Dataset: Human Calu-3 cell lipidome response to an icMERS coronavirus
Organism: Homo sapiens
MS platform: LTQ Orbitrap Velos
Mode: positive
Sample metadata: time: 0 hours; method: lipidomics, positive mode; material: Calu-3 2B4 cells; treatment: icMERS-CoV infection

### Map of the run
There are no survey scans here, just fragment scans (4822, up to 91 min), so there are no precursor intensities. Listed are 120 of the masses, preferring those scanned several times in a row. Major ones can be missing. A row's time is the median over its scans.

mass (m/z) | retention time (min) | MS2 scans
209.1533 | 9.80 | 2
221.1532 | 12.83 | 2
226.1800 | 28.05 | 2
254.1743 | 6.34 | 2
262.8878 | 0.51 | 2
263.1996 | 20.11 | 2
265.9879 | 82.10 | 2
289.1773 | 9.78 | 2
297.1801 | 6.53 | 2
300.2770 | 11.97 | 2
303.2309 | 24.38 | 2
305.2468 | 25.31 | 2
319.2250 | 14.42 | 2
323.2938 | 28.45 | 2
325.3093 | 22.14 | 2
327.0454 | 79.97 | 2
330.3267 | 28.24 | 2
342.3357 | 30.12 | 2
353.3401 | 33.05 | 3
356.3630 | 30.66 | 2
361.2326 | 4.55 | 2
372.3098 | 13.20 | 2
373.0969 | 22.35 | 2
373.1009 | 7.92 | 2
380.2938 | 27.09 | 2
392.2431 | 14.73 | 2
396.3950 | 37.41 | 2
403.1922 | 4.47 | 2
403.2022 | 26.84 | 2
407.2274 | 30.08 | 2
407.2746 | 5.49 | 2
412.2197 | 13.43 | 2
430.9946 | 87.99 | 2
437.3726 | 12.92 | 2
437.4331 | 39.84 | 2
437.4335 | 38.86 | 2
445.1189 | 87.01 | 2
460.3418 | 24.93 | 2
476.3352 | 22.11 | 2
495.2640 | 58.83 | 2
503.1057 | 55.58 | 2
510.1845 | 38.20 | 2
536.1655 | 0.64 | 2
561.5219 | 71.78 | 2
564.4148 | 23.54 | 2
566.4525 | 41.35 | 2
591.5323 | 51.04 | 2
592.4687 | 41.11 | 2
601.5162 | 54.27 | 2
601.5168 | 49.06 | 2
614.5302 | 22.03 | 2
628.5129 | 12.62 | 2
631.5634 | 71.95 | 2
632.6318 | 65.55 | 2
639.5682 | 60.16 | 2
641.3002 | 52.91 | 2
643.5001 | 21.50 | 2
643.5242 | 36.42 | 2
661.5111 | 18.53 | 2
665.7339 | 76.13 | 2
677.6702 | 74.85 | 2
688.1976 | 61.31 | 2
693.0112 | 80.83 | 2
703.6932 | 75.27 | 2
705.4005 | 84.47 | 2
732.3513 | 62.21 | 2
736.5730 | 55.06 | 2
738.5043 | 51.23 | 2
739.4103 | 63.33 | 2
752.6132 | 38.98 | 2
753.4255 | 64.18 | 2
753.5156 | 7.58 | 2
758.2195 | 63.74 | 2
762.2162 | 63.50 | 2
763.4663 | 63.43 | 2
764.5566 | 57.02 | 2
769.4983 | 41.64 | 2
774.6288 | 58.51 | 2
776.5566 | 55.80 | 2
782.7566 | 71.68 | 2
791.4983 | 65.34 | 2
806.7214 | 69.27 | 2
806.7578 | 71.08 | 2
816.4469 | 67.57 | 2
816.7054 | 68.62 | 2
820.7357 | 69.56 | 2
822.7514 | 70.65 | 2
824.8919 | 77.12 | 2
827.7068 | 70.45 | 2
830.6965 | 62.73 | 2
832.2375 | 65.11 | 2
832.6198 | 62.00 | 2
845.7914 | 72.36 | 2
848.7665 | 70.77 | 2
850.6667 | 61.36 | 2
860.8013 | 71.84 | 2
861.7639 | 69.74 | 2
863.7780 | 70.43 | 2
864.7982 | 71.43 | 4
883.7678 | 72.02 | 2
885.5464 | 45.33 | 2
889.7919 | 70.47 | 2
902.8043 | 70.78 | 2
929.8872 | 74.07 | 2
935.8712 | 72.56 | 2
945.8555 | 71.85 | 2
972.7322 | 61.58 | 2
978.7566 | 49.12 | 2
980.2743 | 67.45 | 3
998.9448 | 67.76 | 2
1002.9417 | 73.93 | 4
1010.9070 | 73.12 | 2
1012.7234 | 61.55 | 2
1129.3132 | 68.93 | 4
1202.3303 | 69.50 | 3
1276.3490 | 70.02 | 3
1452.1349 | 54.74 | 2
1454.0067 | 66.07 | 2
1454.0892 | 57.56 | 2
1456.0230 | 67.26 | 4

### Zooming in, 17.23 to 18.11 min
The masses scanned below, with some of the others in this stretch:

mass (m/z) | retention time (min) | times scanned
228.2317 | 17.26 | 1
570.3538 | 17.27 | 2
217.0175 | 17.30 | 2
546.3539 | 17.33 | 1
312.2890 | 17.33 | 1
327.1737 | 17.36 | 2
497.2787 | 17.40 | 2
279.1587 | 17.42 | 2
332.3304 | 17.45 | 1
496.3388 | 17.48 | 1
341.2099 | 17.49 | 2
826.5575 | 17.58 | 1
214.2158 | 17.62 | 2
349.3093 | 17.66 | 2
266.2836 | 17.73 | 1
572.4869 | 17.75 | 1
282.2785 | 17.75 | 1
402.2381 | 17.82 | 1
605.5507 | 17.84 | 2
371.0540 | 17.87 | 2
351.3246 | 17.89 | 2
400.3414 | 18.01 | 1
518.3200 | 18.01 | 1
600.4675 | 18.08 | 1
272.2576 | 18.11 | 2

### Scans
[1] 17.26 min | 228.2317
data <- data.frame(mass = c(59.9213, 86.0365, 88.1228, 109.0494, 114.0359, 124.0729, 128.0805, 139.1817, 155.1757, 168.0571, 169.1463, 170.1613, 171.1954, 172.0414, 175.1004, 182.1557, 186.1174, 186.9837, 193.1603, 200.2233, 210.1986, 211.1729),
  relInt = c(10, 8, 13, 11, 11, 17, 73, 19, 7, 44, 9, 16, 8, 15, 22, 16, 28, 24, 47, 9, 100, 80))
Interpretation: Best ion formula, uncertain: C14H30NO+. Much of the strong signal is not assigned to this ion.

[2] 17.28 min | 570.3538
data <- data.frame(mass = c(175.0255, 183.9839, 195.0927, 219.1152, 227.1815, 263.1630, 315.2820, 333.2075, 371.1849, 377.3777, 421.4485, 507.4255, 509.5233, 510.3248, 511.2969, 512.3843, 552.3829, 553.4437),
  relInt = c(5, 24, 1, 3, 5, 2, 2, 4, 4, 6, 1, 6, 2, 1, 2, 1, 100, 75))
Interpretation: The ion is C30H53NO7P+. This scan alone may not settle the call. Much of the strong signal is not assigned to this ion.

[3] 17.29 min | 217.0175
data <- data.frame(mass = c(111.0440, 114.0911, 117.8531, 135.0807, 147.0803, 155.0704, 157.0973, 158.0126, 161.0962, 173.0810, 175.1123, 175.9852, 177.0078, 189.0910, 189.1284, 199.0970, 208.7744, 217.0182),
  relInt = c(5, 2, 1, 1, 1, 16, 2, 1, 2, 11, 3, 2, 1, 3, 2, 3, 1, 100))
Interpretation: Small ions: 111.0440 C6H7O2+.

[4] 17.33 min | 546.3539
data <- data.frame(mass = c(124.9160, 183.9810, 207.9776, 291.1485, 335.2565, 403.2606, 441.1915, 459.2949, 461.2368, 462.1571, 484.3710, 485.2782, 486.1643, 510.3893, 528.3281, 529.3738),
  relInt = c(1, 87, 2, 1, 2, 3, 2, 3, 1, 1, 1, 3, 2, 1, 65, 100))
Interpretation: The ion is C28H53NO7P+. This scan alone may not settle the call. Much of the strong signal is not assigned to this ion.

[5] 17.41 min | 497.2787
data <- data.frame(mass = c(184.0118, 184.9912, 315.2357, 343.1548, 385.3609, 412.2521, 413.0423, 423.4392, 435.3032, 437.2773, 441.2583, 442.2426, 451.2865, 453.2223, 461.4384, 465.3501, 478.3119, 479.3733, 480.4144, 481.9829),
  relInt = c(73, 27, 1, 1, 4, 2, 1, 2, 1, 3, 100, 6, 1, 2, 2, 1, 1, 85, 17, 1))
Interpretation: Best ion formula, uncertain: C28H43NaO4P+. This ion alone may not settle the call.

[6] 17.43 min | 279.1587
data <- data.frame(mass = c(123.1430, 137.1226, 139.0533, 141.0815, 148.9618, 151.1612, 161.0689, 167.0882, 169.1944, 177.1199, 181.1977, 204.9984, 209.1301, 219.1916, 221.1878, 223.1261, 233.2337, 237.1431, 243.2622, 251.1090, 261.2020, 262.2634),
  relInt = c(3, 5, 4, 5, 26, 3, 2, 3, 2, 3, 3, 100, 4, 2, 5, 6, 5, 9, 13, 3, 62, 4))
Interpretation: The ion is C16H23O4+. This scan alone may not settle the call. Much of the strong signal is not assigned to this ion.

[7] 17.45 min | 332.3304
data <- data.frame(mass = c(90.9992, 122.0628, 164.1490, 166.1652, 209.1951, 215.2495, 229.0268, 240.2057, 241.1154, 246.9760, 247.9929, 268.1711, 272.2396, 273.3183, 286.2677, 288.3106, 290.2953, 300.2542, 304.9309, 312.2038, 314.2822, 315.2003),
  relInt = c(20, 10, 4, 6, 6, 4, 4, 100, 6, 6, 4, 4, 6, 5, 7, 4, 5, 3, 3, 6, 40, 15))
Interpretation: Best ion formula, uncertain: C23H42N+. This scan alone may not settle the call. Much of the strong signal is not assigned to this ion.

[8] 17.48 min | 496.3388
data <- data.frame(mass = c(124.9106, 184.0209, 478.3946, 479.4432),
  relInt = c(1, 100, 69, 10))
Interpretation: Best ion formula, uncertain: C24H51NO7P+. This scan alone may not settle the call. Much of the strong signal is not assigned to this ion.

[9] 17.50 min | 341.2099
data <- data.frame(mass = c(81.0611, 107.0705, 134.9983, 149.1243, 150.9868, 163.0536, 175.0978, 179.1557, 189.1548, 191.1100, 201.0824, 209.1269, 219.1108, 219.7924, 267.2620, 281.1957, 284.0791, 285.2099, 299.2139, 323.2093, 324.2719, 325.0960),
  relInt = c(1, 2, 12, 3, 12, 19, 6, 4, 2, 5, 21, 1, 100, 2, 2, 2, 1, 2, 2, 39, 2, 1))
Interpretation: The ion is C22H29O3+. This scan alone may not settle the call. Much of the strong signal is not assigned to this ion.

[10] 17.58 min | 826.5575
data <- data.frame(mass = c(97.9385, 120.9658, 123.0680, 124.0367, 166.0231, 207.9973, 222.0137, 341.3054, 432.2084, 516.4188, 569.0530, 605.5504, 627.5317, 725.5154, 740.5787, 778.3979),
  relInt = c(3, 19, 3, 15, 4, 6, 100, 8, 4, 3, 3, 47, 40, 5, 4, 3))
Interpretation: Best ion formula, uncertain: C43H82NNaO10P+.
Peak formulas, by exact mass: 124.0367 = C4H7NNaO2+ | 207.9973 = C3H8NNaO6P+ | 222.0137 = C4H10NNaO6P+ | 341.3054 = C21H41O3+
Structure candidates for C43H82NO10P [M+Na]+, most likely first: CCCCCCCCC=CCCCCCCCC(=O)OC(COC(=O)CCCCCCCCCCCCCCCCC)COP(=O)(O)OCCNCC(=O)O 7% | PT(18:0/18:1(9Z)), CCCCCCCCC=CCCCCCCCC(=O)OC(COC(=O)CCCCCCCCCCCCCCCCC)COP(=O)(O)OC(C)C(N)C(=O)O 6% | none of these 87%

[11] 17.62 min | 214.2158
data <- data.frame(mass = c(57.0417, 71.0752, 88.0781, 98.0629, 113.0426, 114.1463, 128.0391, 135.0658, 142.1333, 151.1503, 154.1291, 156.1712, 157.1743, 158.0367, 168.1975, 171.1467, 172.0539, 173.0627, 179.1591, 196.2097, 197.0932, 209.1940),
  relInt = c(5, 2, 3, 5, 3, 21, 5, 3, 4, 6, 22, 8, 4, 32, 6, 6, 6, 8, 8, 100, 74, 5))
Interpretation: Best ion formula, uncertain: C13H28NO+. Much of the strong signal is not assigned to this ion.

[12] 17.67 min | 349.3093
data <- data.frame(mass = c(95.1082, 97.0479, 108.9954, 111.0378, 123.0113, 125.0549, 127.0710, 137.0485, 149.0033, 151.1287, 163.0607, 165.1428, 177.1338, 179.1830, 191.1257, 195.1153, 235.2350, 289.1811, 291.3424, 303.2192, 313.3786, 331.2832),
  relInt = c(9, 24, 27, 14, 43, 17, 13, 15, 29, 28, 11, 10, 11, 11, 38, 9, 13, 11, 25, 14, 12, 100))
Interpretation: The ion is C23H41O2+. This scan alone may not settle the call. Much of the strong signal is not assigned to this ion.

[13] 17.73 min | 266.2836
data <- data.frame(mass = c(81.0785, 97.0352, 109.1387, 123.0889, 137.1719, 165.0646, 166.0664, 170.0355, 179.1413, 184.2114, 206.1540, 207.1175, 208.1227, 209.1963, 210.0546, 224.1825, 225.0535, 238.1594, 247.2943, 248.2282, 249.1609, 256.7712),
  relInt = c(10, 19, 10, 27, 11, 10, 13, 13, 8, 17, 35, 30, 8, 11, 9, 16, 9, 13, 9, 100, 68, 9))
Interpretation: Best ion formula, uncertain: C18H36N+. Much of the strong signal is not assigned to this ion.

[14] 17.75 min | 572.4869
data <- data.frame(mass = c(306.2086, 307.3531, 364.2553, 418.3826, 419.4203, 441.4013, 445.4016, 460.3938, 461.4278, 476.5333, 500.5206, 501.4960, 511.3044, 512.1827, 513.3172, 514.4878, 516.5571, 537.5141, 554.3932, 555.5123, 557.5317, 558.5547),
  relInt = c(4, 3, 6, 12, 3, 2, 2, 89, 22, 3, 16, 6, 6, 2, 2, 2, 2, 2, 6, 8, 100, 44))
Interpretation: Best ion formula, uncertain: C33H66NO6+. This scan alone may not settle the call.

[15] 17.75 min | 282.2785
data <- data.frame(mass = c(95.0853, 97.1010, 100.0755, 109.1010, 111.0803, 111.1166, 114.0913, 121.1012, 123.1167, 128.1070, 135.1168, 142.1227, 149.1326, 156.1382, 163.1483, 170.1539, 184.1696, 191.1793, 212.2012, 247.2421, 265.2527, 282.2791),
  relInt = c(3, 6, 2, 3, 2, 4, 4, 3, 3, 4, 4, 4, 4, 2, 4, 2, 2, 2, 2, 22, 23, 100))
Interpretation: Tentatively the lipid FA 18:1 amide (C18H35NO, [M+H]+).
Peak formulas, by exact mass: 95.0853 = C7H11+ | 97.1010 = C7H13+ | 100.0755 = C5H10NO+ | 109.1010 = C8H13+ | 111.0803 = C7H11O+ | 111.1166 = C8H15+ | 114.0913 = C6H12NO+ | 121.1012 = C9H13+ | 123.1167 = C9H15+ | 128.1070 = C7H14NO+ | 135.1168 = C10H15+ | 142.1227 = C8H16NO+ | 149.1326 = C11H17+ | 156.1382 = C9H18NO+ | 170.1539 = C10H20NO+ | 184.1696 = C11H22NO+ | 212.2012 = C13H26NO+ | 247.2421 = C18H31+ | 265.2527 = C18H33O+ | 282.2791 = precursor

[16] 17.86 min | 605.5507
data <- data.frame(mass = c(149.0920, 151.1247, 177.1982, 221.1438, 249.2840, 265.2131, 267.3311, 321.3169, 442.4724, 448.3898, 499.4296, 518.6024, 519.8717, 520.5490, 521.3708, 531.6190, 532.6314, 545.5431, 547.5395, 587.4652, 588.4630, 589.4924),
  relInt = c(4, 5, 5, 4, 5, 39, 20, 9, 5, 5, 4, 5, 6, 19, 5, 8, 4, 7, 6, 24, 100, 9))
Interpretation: The ion is C39H73O4+. This scan alone may not settle the call. Much of the strong signal is not assigned to this ion.

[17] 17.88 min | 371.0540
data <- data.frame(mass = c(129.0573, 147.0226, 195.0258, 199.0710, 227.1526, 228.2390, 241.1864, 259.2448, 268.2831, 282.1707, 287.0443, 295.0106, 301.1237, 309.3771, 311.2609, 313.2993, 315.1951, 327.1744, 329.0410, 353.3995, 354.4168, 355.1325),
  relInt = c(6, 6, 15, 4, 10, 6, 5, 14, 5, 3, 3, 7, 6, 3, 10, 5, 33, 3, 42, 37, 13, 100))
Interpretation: Likely metal adduct ion. This scan alone may not settle the call.

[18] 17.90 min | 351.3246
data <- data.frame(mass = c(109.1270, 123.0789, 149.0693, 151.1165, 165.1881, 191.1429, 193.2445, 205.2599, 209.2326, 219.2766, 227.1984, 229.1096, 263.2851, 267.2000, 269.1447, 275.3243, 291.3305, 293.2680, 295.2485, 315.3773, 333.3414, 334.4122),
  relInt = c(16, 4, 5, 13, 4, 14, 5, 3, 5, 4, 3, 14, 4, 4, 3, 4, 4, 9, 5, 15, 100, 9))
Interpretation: Best ion formula, uncertain: C23H43O2+. This scan alone may not settle the call. Much of the strong signal is not assigned to this ion.

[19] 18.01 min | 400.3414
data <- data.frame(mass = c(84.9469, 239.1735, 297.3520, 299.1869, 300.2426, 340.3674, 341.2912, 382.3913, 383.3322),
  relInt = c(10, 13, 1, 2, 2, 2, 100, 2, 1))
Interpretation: Best ion formula, uncertain: C23H46NO4+.

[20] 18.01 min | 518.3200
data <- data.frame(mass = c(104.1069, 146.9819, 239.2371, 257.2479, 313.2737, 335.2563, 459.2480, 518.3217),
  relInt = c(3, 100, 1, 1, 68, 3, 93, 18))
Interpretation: Tentatively the lipid LPC 16:0 (C24H50NO7P, [M+Na]+).
Peak formulas, by exact mass: 146.9819 = C2H5NaO4P+ | 313.2737 = C19H37O3+ | 459.2480 = C21H41NaO7P+ | 518.3217 = precursor

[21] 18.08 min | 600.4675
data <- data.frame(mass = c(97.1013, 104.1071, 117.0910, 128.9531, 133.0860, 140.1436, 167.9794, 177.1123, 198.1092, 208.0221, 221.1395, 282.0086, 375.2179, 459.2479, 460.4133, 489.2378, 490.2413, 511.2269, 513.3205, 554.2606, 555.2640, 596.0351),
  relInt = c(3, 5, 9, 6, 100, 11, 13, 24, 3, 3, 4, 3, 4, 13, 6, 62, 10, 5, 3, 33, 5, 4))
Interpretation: [M+NH4]+ of C30H62O10; probably Polidocanol, CCCCCCCCCCCCOCCOCCOCCOCCOCCOCCOCCOCCOCCO or a near isomer. Likely class: Organooxygen compounds.
Peak formulas, by exact mass: 117.0910 = C6H13O2+ | 133.0860 = C6H13O3+ | 177.1123 = C8H17O4+

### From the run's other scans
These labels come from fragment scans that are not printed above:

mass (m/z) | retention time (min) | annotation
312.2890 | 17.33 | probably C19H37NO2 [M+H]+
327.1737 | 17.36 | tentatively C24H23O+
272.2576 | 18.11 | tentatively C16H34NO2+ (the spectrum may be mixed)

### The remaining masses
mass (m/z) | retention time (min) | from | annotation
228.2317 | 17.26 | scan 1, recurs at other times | tentatively C14H30NO+ (the spectrum may be mixed) (perhaps background, or a peak's tail)
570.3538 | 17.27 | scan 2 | probably C30H53NO7P+ (the spectrum may be mixed)
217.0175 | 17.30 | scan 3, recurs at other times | unassigned (perhaps background, or a peak's tail)
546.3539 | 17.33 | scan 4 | probably C28H53NO7P+ (the spectrum may be mixed)
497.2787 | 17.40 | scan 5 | tentatively C28H43NaO4P+
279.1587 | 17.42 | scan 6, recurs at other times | probably C16H23O4+ (the spectrum may be mixed) (perhaps background, or a peak's tail)
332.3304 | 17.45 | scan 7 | tentatively C23H42N+ (the spectrum may be mixed)
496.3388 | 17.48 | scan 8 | tentatively C24H51NO7P+ (the spectrum may be mixed)
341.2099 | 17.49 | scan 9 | probably C22H29O3+ (the spectrum may be mixed)
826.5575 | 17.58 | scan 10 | tentatively C43H82NNaO10P+
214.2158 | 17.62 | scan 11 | tentatively C13H28NO+ (the spectrum may be mixed)
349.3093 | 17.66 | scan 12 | probably C23H41O2+ (the spectrum may be mixed)
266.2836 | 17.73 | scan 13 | tentatively C18H36N+ (the spectrum may be mixed)
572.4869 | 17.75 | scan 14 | tentatively C33H66NO6+
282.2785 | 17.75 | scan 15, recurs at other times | tentatively FA 18:1 amide, C18H35NO [M+H]+, usually a lab contaminant (perhaps background, or a peak's tail)
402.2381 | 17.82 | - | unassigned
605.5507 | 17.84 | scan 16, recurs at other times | probably C39H73O4+ (the spectrum may be mixed) (perhaps background, or a peak's tail)
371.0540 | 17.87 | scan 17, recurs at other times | probably a metal adduct ion (perhaps background, or a peak's tail)
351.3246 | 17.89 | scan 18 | tentatively C23H43O2+ (the spectrum may be mixed)
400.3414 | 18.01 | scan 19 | tentatively C23H46NO4+
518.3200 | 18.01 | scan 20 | tentatively LPC 16:0, C24H50NO7P [M+Na]+
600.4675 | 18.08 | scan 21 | likely Polidocanol or an isomer, C30H62O10 [M+NH4]+, usually a lab contaminant